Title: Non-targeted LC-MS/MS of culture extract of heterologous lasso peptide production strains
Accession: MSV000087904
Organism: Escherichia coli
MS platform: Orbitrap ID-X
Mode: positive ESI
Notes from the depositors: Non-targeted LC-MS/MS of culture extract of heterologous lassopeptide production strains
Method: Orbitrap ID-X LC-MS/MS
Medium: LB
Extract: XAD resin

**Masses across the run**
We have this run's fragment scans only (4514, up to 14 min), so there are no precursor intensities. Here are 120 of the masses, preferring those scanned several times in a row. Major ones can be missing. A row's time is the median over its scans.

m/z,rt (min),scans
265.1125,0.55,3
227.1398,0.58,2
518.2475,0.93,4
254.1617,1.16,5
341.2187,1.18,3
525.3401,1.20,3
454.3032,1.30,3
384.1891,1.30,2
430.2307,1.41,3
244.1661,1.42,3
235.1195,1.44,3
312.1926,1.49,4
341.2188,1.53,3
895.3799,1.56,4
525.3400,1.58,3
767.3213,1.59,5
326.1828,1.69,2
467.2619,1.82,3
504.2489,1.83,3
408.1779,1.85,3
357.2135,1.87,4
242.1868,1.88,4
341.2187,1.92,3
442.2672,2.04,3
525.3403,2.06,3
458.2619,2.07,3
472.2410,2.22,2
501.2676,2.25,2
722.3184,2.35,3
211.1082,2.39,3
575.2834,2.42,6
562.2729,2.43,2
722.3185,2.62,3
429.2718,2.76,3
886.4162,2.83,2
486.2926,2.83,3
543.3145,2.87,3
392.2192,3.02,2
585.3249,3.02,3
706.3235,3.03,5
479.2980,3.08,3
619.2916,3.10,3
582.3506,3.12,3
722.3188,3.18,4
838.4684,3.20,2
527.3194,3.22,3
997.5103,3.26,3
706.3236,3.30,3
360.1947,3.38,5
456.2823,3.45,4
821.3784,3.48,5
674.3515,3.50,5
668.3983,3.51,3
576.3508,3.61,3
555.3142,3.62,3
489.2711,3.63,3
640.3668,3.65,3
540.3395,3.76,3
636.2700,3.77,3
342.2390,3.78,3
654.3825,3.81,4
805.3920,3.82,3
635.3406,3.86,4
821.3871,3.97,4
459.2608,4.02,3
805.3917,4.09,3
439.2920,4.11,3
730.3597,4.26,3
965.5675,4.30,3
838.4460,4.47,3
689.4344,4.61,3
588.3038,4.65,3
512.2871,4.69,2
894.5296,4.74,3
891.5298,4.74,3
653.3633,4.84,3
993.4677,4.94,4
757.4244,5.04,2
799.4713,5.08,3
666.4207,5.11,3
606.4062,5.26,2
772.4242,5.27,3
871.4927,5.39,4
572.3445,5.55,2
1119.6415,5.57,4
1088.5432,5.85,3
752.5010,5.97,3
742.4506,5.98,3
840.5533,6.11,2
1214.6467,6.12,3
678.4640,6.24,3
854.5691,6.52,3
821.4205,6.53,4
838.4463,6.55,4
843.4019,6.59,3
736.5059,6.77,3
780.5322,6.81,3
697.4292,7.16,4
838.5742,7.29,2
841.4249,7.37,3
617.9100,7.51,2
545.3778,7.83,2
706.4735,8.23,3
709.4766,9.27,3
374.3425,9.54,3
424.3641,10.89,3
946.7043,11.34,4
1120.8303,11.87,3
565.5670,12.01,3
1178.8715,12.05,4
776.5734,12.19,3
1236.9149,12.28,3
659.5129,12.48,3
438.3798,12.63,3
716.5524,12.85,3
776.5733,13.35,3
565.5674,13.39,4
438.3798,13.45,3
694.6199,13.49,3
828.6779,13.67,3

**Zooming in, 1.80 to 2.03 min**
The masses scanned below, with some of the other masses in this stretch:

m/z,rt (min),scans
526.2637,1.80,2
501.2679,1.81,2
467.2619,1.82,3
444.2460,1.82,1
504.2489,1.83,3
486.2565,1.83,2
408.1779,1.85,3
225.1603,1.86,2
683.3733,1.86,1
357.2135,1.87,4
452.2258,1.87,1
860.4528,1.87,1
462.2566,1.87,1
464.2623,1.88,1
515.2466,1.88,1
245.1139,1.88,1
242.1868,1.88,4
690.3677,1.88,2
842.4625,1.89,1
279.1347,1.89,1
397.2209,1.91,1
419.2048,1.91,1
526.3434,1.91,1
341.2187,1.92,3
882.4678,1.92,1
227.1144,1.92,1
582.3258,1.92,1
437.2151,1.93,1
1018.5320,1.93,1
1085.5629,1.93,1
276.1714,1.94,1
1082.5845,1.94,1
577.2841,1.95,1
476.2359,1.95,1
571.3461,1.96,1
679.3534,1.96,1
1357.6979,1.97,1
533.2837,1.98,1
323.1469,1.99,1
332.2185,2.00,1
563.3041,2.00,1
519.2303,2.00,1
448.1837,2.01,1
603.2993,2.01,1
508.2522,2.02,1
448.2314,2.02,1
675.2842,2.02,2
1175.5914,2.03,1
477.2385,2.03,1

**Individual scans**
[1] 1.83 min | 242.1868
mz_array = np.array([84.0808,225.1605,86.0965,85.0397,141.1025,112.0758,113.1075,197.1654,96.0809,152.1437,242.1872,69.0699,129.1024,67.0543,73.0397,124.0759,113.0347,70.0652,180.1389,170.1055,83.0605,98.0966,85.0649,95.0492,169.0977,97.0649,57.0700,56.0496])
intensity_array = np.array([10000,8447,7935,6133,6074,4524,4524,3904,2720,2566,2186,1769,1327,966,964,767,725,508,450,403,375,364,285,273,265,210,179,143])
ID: Ion C12H24N3O2+, likely [M+H]+ of C12H23N3O2; structure open.
Annotated peaks:
- 242.1872 = precursor
- 225.1605 = C12H21N2O2+ (loss of NH3)
- 197.1654 = C11H21N2O+ (loss of CH3NO)
- 180.1389 = C11H18NO+ (loss of CH6N2O)
- 152.1437 = C10H18N+ (loss of C2H6N2O2)
- 141.1025 = C7H13N2O+
- 129.1024 = C6H13N2O+
- 124.0759 = C7H10NO+
- 113.1075 = C6H13N2+
- 113.0347 = C4H5N2O2+
- 112.0758 = C6H10NO+
- 96.0809 = C6H10N+
- 86.0965 = C5H12N+
- 85.0397 = C3H5N2O+
- 84.0808 = C5H10N+
- 73.0397 = C2H5N2O+
- 70.0652 = C4H8N+
- 69.0699 = C5H9+
- 67.0543 = C5H7+
Chance of each structure for C12H23N3O2 [M+H]+:
- 3-(4-aminobutyl)-6-(2-methylpropyl)piperazine-2,5-dione, CC(C)CC1NC(=O)C(CCCCN)NC1=O 34%
- 3-(4-aminobutyl)-6-[(2S)-butan-2-yl]piperazine-2,5-dione, CCC(C)C1NC(=O)C(CCCCN)NC1=O (in silico) 12%
- not listed 54%

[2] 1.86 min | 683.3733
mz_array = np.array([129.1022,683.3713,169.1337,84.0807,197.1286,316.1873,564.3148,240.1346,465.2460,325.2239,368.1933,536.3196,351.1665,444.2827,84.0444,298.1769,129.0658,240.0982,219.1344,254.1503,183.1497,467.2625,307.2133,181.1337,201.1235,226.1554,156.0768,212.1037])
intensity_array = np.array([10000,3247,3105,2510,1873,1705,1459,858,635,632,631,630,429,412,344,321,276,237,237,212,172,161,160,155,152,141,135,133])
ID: Ion C30H51N8O10+, likely [M+H]+ of C30H50N8O10; structure open.
Annotated peaks:
- 683.3713 = precursor
- 564.3148 = C26H42N7O7+
- 325.2239 = C16H29N4O3+
- 240.1346 = C11H18N3O3+
- 197.1286 = C10H17N2O2+
- 169.1337 = C9H17N2O+
- 129.1022 = C6H13N2O+
- 84.0807 = C5H10N+
Chance of each structure for C30H50N8O10 [M+H]+:
- CC(C)C(NC(=O)C1CCCN1C(=O)C(CCCCN)NC(=O)C(CCC(N)=O)NC(=O)C1CCC(=O)N1)C(=O)NC(C(=O)O)C(C)O (in silico) 15%
- not listed 85%

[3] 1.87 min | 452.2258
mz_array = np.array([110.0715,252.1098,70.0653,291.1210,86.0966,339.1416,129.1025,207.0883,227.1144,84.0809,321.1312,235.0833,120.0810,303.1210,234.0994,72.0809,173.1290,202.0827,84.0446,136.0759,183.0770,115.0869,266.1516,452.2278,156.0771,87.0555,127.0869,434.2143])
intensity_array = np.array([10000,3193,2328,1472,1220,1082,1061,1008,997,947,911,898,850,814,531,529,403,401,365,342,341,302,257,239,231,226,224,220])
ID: Best ion formula, uncertain: C19H30N7O6+.
Annotated peaks:
- 452.2278 = precursor
- 339.1416 = C13H19N6O5+
- 321.1312 = C13H17N6O4+
- 303.1210 = C13H15N6O3+
- 291.1210 = C12H15N6O3+
- 252.1098 = C10H14N5O3+
- 235.0833 = C10H11N4O3+
- 234.0994 = C10H12N5O2+
- 227.1144 = C9H15N4O3+
- 207.0883 = C9H11N4O2+
- 173.1290 = C8H17N2O2+
- 129.1025 = C6H13N2O+
- 120.0810 = C8H10N+
- 110.0715 = C5H8N3+
- 86.0966 = C5H12N+
- 84.0809 = C5H10N+
- 72.0809 = C4H10N+
- 70.0653 = C4H8N+

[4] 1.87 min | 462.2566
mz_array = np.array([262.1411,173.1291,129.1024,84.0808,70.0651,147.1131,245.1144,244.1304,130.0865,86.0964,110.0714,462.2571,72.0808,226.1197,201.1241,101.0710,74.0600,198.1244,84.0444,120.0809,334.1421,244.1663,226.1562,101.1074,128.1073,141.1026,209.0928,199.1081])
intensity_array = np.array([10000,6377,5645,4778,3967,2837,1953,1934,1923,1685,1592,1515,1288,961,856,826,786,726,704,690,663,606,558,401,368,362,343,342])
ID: Ion C19H36N5O8+, likely [M+H]+ of C19H35N5O8; structure open.
Annotated peaks:
- 462.2571 = precursor
- 245.1144 = C10H17N2O5+
- 244.1663 = C11H22N3O3+
- 226.1197 = C10H16N3O3+
- 201.1241 = C9H17N2O3+
- 198.1244 = C9H16N3O2+
- 173.1291 = C8H17N2O2+
- 147.1131 = C6H15N2O2+
- 130.0865 = C6H12NO2+
- 129.1024 = C6H13N2O+
- 120.0809 = C8H10N+
- 110.0714 = C5H8N3+
- 101.1074 = C5H13N2+
- 101.0710 = C4H9N2O+
- 86.0964 = C5H12N+
- 84.0808 = C5H10N+
- 84.0444 = C4H6NO+
- 74.0600 = C3H8NO+
- 72.0808 = C4H10N+
- 70.0651 = C4H8N+
Chance of each structure for C19H35N5O8 [M+H]+:
- CC(C)CC(NC(=O)C(N)CO)C(=O)NC(CC(=O)O)C(=O)NC(CCCCN)C(=O)O (in silico) 8%
- CCC(C)C(NC(=O)C(N)CO)C(=O)NC(CC(=O)O)C(=O)NC(CCCCN)C(=O)O (in silico) 5%
- not listed 87%

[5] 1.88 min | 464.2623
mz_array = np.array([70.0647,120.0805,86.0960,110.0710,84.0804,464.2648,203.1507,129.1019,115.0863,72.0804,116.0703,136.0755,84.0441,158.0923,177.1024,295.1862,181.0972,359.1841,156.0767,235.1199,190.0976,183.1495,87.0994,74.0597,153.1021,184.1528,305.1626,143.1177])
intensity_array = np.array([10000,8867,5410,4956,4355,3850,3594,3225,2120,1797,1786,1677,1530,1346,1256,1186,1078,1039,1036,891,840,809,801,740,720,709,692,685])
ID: Small ions: 158.0923 C6H12N3O2+, 156.0767 C6H10N3O2+, 120.0805 C8H10N+, 116.0703 C5H10NO2+, 115.0863 C5H11N2O+, 110.0710 C5H8N3+, 86.0960 C5H12N+, 84.0804 C5H10N+, 84.0441 C4H6NO+, 74.0597 C3H8NO+, 72.0804 C4H10N+, 70.0647 C4H8N+.

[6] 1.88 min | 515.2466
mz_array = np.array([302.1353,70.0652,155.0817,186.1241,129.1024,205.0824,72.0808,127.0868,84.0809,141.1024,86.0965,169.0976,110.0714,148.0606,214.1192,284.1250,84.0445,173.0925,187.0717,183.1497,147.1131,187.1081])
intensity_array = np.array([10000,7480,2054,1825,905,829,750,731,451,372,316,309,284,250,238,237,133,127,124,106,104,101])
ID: Ion C21H35N6O9+, likely [M+H]+ of C21H34N6O9; structure open. Class: Carboxylic acids and derivatives.
Annotated peaks:
- 302.1353 = C12H20N3O6+
- 205.0824 = C7H13N2O5+
- 186.1241 = C8H16N3O2+
- 155.0817 = C7H11N2O2+
- 129.1024 = C6H13N2O+
- 127.0868 = C6H11N2O+
- 84.0809 = C5H10N+
- 72.0808 = C4H10N+
- 70.0652 = C4H8N+
Chance of each structure for C21H34N6O9 [M+H]+:
- CC(C)C(NC(=O)C(N)CC(N)=O)C(=O)N1CCCC1C(=O)NCC(=O)NC(CCC(=O)O)C(=O)O (in silico) 21%
- not listed 79%

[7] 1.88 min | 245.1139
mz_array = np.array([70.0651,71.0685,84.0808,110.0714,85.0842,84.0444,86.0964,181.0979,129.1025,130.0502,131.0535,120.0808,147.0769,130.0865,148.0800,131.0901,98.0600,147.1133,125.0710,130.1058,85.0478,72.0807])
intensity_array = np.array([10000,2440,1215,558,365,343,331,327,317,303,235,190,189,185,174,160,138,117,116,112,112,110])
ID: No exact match. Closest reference: Leu-Glu, CC(C)CC(N)C(=O)NC(CCC(=O)O)C(=O)O ([M+H]+ 261.1445), shifted by -16.0313 (-CH4). Formula C10H16N2O5, [M+H]+. The formula is firmer than the structure.
Annotated peaks:
- 147.1133 = C6H15N2O2+ (loss of C4H2O3)
- 147.0769 = C5H11N2O3+ (loss of C5H6O2)
- 130.0865 = C6H12NO2+
- 130.0502 = C5H8NO3+
- 129.1025 = C6H13N2O+
- 86.0964 = C5H12N+
- 84.0808 = C5H10N+
- 84.0444 = C4H6NO+
- 72.0807 = C4H10N+
- 70.0651 = C4H8N+

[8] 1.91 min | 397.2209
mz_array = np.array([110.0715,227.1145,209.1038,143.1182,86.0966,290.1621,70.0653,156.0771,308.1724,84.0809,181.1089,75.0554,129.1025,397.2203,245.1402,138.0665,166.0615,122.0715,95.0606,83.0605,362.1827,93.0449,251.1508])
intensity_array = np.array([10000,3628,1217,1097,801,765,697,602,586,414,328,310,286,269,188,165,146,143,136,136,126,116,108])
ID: Ion C17H29N6O5+, likely [M+H]+ of C17H28N6O5; structure open.
Annotated peaks:
- 397.2203 = precursor
- 308.1724 = C14H22N5O3+ (loss of C3H7NO2)
- 290.1621 = C14H20N5O2+
- 227.1145 = C9H15N4O3+
- 209.1038 = C9H13N4O2+
- 156.0771 = C6H10N3O2+
- 143.1182 = C7H15N2O+
- 110.0715 = C5H8N3+
- 86.0966 = C5H12N+
- 84.0809 = C5H10N+
- 70.0653 = C4H8N+
Chance of each structure for C17H28N6O5 [M+H]+:
- CC(C)CC(NC(=O)CN)C(=O)NC(Cc1cnc[nH]1)C(=O)NC(C)C(=O)O (in silico) 12%
- CCC(C)C(NC(=O)CN)C(=O)NC(Cc1cnc[nH]1)C(=O)NC(C)C(=O)O (in silico) 10%
- not listed 78%

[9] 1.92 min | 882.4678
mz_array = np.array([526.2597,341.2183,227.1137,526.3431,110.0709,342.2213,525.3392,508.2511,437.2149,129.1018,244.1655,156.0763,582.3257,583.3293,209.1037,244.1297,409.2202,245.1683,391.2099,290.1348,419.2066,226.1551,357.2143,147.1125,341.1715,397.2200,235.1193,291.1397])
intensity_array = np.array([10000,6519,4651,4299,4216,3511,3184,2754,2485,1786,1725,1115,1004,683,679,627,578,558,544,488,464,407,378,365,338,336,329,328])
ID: Small ions: 156.0763 C6H10N3O2+, 110.0709 C5H8N3+.

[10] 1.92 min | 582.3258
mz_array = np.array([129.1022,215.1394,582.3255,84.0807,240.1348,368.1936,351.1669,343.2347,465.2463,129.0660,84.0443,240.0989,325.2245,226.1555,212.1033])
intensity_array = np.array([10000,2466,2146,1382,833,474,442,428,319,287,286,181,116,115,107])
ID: Ion C26H44N7O8+, likely [M+H]+ of C26H43N7O8; structure open. Class: Polypeptides.
Annotated peaks:
- 582.3255 = precursor
- 368.1936 = C16H26N5O5+
- 351.1669 = C16H23N4O5+
- 343.2347 = C16H31N4O4+
- 240.1348 = C11H18N3O3+
- 215.1394 = C10H19N2O3+
- 129.1022 = C6H13N2O+
- 84.0807 = C5H10N+

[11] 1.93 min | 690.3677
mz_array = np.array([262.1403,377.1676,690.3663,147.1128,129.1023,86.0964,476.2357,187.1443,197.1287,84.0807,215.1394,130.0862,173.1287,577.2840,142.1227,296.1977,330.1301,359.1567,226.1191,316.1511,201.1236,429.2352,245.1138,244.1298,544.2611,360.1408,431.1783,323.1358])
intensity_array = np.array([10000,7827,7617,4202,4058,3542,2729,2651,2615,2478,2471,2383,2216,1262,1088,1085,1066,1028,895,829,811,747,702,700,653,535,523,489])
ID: Ion C29H52N7O12+, likely [M+H]+ of C29H51N7O12; structure open.
Annotated peaks:
- 690.3663 = precursor
- 577.2840 = C23H41N6O11+
- 544.2611 = C23H38N5O10+
- 476.2357 = C19H34N5O9+
- 431.1783 = C17H27N4O9+
- 377.1676 = C14H25N4O8+
- 323.1358 = C14H19N4O5+
- 296.1977 = C15H26N3O3+
- 226.1191 = C10H16N3O3+
- 215.1394 = C10H19N2O3+
- 201.1236 = C9H17N2O3+
- 197.1287 = C10H17N2O2+
- 187.1443 = C9H19N2O2+
- 173.1287 = C8H17N2O2+
- 147.1128 = C6H15N2O2+
- 142.1227 = C8H16NO+
- 130.0862 = C6H12NO2+
- 129.1023 = C6H13N2O+
- 86.0964 = C5H12N+
- 84.0807 = C5H10N+

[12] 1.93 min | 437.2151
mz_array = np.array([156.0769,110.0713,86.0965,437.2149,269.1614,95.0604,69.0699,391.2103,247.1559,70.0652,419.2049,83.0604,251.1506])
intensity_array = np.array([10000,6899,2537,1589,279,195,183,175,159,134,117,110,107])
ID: Ion formula C19H29N6O6+; adduct and structure open.
Annotated peaks:
- 437.2149 = precursor
- 156.0769 = C6H10N3O2+
- 110.0713 = C5H8N3+
- 86.0965 = C5H12N+

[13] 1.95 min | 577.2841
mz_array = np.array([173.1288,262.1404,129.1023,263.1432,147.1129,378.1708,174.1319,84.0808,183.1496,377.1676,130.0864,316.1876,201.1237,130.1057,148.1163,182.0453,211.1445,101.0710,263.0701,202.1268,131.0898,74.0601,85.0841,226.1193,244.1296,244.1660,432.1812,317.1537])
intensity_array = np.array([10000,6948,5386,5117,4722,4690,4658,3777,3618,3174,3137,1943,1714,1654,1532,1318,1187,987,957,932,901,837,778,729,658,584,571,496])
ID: Ion C23H41N6O11+, likely [M+H]+ of C23H40N6O11; structure open.
Annotated peaks:
- 377.1676 = C14H25N4O8+
- 316.1876 = C14H26N3O5+
- 263.1432 = C19H19O+
- 263.0701 = C17H11O3+
- 262.1404 = C10H20N3O5+
- 244.1660 = C11H22N3O3+
- 244.1296 = C10H18N3O4+
- 226.1193 = C10H16N3O3+
- 211.1445 = C11H19N2O2+
- 201.1237 = C9H17N2O3+
- 183.1496 = C10H19N2O+
- 173.1288 = C8H17N2O2+
- 147.1129 = C6H15N2O2+
- 130.0864 = C6H12NO2+
- 129.1023 = C6H13N2O+
- 101.0710 = C4H9N2O+
- 84.0808 = C5H10N+
- 74.0601 = C3H8NO+
Chance of each structure for C23H40N6O11 [M+H]+:
- CC(C)C(NC(=O)C(N)C(C)O)C(=O)NC(CC(=O)O)C(=O)NC(CC(=O)O)C(=O)NC(CCCCN)C(=O)O (in silico) 13%
- not listed 87%

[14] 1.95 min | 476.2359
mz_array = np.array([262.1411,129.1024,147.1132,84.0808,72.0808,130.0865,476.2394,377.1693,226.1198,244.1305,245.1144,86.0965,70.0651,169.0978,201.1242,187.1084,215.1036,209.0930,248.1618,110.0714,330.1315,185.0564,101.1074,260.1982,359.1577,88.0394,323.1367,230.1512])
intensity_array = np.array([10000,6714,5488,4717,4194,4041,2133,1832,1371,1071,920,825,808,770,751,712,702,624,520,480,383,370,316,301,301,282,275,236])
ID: Ion C19H34N5O9+, likely [M+H]+ of C19H33N5O9; structure open. Class: Polypeptides.
Annotated peaks:
- 476.2394 = precursor
- 245.1144 = C10H17N2O5+
- 215.1036 = C9H15N2O4+
- 209.0930 = C10H13N2O3+
- 201.1242 = C9H17N2O3+
- 187.1084 = C8H15N2O3+
- 169.0978 = C8H13N2O2+
- 147.1132 = C6H15N2O2+
- 130.0865 = C6H12NO2+
- 129.1024 = C6H13N2O+
- 110.0714 = C5H8N3+
- 86.0965 = C5H12N+
- 84.0808 = C5H10N+
- 72.0808 = C4H10N+
- 70.0651 = C4H8N+
Chance of each structure for C19H33N5O9 [M+H]+:
- CC(C)C(N)C(=O)NC(CC(=O)O)C(=O)NC(CC(=O)O)C(=O)NC(CCCCN)C(=O)O (in silico) 19%
- not listed 81%

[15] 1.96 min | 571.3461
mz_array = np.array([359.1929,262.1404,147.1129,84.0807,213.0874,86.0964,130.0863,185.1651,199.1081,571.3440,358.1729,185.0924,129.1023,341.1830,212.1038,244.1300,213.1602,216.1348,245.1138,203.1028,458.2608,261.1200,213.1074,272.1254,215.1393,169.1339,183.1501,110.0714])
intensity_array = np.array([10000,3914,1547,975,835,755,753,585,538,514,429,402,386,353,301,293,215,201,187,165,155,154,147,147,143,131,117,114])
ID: Ion C26H47N6O8+, likely [M+H]+ of C26H46N6O8; structure open.
Annotated peaks:
- 571.3440 = precursor
- 359.1929 = C15H27N4O6+
- 358.1729 = C14H24N5O6+
- 262.1404 = C10H20N3O5+
- 213.0874 = C9H13N2O4+
- 199.1081 = C9H15N2O3+
- 185.1651 = C10H21N2O+
- 185.0924 = C8H13N2O3+
- 147.1129 = C6H15N2O2+
- 130.0863 = C6H12NO2+
- 86.0964 = C5H12N+
- 84.0807 = C5H10N+

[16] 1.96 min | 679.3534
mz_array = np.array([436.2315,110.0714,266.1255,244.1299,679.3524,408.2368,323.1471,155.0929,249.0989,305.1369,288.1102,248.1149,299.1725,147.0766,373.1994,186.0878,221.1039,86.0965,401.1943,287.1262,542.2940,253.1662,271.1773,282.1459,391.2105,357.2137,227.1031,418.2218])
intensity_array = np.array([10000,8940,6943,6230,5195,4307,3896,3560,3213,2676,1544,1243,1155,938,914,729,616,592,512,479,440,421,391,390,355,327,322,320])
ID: Ion C29H47N10O9+, likely [M+H]+ of C29H46N10O9; structure open. Class: Polypeptides.
Annotated peaks:
- 679.3524 = precursor
- 542.2940 = C23H40N7O8+
- 373.1994 = C18H25N6O3+
- 305.1369 = C13H17N6O3+
- 288.1102 = C13H14N5O3+
- 287.1262 = C13H15N6O2+
- 266.1255 = C11H16N5O3+
- 253.1662 = C12H21N4O2+
- 249.0989 = C11H13N4O3+
- 248.1149 = C11H14N5O2+
- 221.1039 = C10H13N4O2+
- 186.0878 = C7H12N3O3+
- 155.0929 = C6H11N4O+
- 147.0766 = C5H11N2O3+
- 110.0714 = C5H8N3+
- 86.0965 = C5H12N+
Chance of each structure for C29H46N10O9 [M+H]+:
- CC(C)CC(NC(=O)CNC(=O)C(CCC(N)=O)NC(=O)C(N)Cc1cnc[nH]1)C(=O)N1CCCC1C(=O)NC(CCC(N)=O)C(=O)O 46%
- CCC(C)C(NC(=O)CNC(=O)C(CCC(N)=O)NC(=O)C(N)Cc1cnc[nH]1)C(=O)N1CCCC1C(=O)NC(CCC(N)=O)C(=O)O (in silico) 5%
- not listed 49%

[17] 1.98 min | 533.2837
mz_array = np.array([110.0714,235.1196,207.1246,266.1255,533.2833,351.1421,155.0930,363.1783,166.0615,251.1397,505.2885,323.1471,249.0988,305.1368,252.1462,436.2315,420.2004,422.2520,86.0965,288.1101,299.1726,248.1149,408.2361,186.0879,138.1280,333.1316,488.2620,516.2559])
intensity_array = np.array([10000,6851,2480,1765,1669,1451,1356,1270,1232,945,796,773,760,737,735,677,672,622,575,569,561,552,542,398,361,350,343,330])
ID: Ion C24H37N8O6+, likely [M+H]+ of C24H36N8O6; structure open.
Annotated peaks:
- 533.2833 = precursor
- 505.2885 = C23H37N8O5+ (loss of CO)
- 436.2315 = C19H30N7O5+ (loss of C5H7NO)
- 422.2520 = C19H32N7O4+
- 420.2004 = C18H26N7O5+
- 408.2361 = C18H30N7O4+
- 363.1783 = C16H23N6O4+
- 351.1421 = C14H19N6O5+
- 323.1471 = C13H19N6O4+
- 305.1368 = C13H17N6O3+
- 288.1101 = C13H14N5O3+
- 266.1255 = C11H16N5O3+
- 252.1462 = C11H18N5O2+
- 251.1397 = C13H19N2O3+
- 249.0988 = C11H13N4O3+
- 248.1149 = C11H14N5O2+
- 235.1196 = C11H15N4O2+
- 207.1246 = C10H15N4O+
- 166.0615 = C7H8N3O2+
- 155.0930 = C6H11N4O+
- 110.0714 = C5H8N3+
- 86.0965 = C5H12N+

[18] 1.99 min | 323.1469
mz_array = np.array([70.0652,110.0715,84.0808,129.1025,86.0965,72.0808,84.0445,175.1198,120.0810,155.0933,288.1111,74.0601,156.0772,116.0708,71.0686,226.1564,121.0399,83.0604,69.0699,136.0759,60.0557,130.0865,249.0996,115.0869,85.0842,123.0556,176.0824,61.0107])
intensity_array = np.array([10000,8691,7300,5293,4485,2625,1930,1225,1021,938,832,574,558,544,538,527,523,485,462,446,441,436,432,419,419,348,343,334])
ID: Ranked ion formulas (unconfirmed): C13H19N6O4+, score 0.82. The first would be C13H18N6O4 as [M+H]+. If C13H19N6O4+: assigned ions: 175.1198 C6H15N4O2+, 156.0772 C6H10N3O2+, 155.0933 C6H11N4O+, 136.0759 C8H10NO+, 130.0865 C6H12NO2+, 129.1025 C6H13N2O+, 121.0399 C6H5N2O+, 120.0810 C8H10N+, 116.0708 C5H10NO2+, 115.0869 C5H11N2O+, 110.0715 C5H8N3+, 86.0965 C5H12N+, 84.0808 C5H10N+, 84.0445 C4H6NO+, 83.0604 C4H7N2+, 74.0601 C3H8NO+, 72.0808 C4H10N+, 70.0652 C4H8N+, 69.0699 C5H9+.

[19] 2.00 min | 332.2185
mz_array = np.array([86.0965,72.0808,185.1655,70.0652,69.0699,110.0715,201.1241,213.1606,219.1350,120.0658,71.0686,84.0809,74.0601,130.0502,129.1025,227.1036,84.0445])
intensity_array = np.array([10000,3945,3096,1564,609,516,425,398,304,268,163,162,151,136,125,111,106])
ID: Ion C15H30N3O5+, likely [M+H]+ of C15H29N3O5; structure open.
Annotated peaks:
- 201.1241 = C9H17N2O3+
- 185.1655 = C10H21N2O+
- 110.0715 = C5H8N3+
- 86.0965 = C5H12N+
- 72.0808 = C4H10N+
- 70.0652 = C4H8N+
- 69.0699 = C5H9+
Chance of each structure for C15H29N3O5 [M+H]+:
- Leu-Val-Thr, CC(C)CC(N)C(=O)NC(C(=O)NC(C(=O)O)C(C)O)C(C)C 9%
- Ile-Val-Thr, CCC(C)C(N)C(=O)NC(C(=O)NC(C(=O)O)C(C)O)C(C)C 3%
- not listed 88%

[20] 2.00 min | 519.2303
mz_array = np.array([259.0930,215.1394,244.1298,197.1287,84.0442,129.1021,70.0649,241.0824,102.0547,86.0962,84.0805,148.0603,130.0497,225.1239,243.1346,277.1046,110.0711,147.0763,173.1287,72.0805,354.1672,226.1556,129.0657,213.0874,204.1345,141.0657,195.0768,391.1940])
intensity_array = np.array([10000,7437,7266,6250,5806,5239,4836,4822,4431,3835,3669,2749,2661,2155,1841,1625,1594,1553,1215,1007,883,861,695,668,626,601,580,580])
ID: Ion C21H35N4O11+, likely [M+H]+ of C21H34N4O11; structure open.
Annotated peaks:
- 391.1940 = C13H31N2O11+
- 354.1672 = C16H24N3O6+
- 277.1046 = C13H15N3O4+•
- 259.0930 = C10H15N2O6+
- 244.1298 = C10H18N3O4+
- 243.1346 = C11H19N2O4+
- 241.0824 = C10H13N2O5+
- 226.1556 = C11H20N3O2+
- 225.1239 = C11H17N2O3+
- 215.1394 = C10H19N2O3+
- 213.0874 = C9H13N2O4+
- 204.1345 = C8H18N3O3+
- 197.1287 = C10H17N2O2+
- 195.0768 = C9H11N2O3+
- 173.1287 = C8H17N2O2+
- 148.0603 = C5H10NO4+
- 147.0763 = C5H11N2O3+
- 141.0657 = C6H9N2O2+
- 130.0497 = C5H8NO3+
- 129.1021 = C6H13N2O+
- 129.0657 = C5H9N2O2+
- 110.0711 = C5H8N3+
- 102.0547 = C4H8NO2+
- 86.0962 = C5H12N+
- 84.0805 = C5H10N+
- 84.0442 = C4H6NO+
- 72.0805 = C4H10N+
- 70.0649 = C4H8N+
Chance of each structure for C21H34N4O11 [M+H]+:
- CC(C)CC(NC(=O)C(N)CCC(=O)O)C(=O)NC(CCC(=O)O)C(=O)NC(CCC(=O)O)C(=O)O (in silico) 15%
- not listed 85%

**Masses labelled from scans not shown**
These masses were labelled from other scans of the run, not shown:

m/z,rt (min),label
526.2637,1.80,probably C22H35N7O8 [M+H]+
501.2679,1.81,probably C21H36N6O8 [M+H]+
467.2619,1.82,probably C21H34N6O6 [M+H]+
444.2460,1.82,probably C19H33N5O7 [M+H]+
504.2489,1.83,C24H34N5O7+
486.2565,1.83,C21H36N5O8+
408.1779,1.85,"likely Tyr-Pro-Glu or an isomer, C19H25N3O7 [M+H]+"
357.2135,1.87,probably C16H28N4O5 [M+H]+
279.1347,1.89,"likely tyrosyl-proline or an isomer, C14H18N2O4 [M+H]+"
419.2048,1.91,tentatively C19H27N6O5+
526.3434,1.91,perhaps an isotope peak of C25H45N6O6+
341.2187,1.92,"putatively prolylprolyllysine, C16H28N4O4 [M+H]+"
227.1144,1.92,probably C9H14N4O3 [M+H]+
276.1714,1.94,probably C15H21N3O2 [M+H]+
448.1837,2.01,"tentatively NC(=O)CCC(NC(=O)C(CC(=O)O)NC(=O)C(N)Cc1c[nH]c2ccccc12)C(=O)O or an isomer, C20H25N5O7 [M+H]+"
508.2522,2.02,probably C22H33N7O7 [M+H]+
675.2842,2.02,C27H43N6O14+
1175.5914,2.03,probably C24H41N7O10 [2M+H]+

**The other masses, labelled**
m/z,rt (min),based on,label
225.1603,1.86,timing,probably [M+H-NH3]+ of the molecule that gives 242.1868 (C12H23N3O2)
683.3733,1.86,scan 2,probably C30H50N8O10 [M+H]+
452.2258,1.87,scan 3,tentatively C19H30N7O6+
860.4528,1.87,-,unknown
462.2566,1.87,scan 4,probably C19H35N5O8 [M+H]+
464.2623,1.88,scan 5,unknown
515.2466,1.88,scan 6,probably C21H34N6O9 [M+H]+
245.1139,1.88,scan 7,probably C10H16N2O5 [M+H]+
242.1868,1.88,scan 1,probably C12H23N3O2 [M+H]+
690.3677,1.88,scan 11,probably C29H51N7O12 [M+H]+
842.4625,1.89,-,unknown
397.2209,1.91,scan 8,probably C17H28N6O5 [M+H]+
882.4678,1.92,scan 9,unknown
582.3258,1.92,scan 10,probably C26H43N7O8 [M+H]+
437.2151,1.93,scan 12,C19H29N6O6+
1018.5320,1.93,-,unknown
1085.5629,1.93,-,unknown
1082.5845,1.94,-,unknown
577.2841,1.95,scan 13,probably C23H40N6O11 [M+H]+
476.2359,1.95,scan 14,probably C19H33N5O9 [M+H]+
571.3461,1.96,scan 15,probably C26H46N6O8 [M+H]+
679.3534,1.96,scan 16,probably C29H46N10O9 [M+H]+
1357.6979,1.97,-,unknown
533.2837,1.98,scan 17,probably C24H36N8O6 [M+H]+
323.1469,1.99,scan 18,unknown
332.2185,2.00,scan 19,probably C15H29N3O5 [M+H]+
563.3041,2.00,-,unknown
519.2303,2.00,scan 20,probably C21H34N4O11 [M+H]+
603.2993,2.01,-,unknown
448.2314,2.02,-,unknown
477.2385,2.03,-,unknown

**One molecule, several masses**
- At 1.88 min, 2 masses probably come from one molecule, C12H23N3O2: 242.1868 [M+H]+ and 225.1603 [M+H-NH3]+.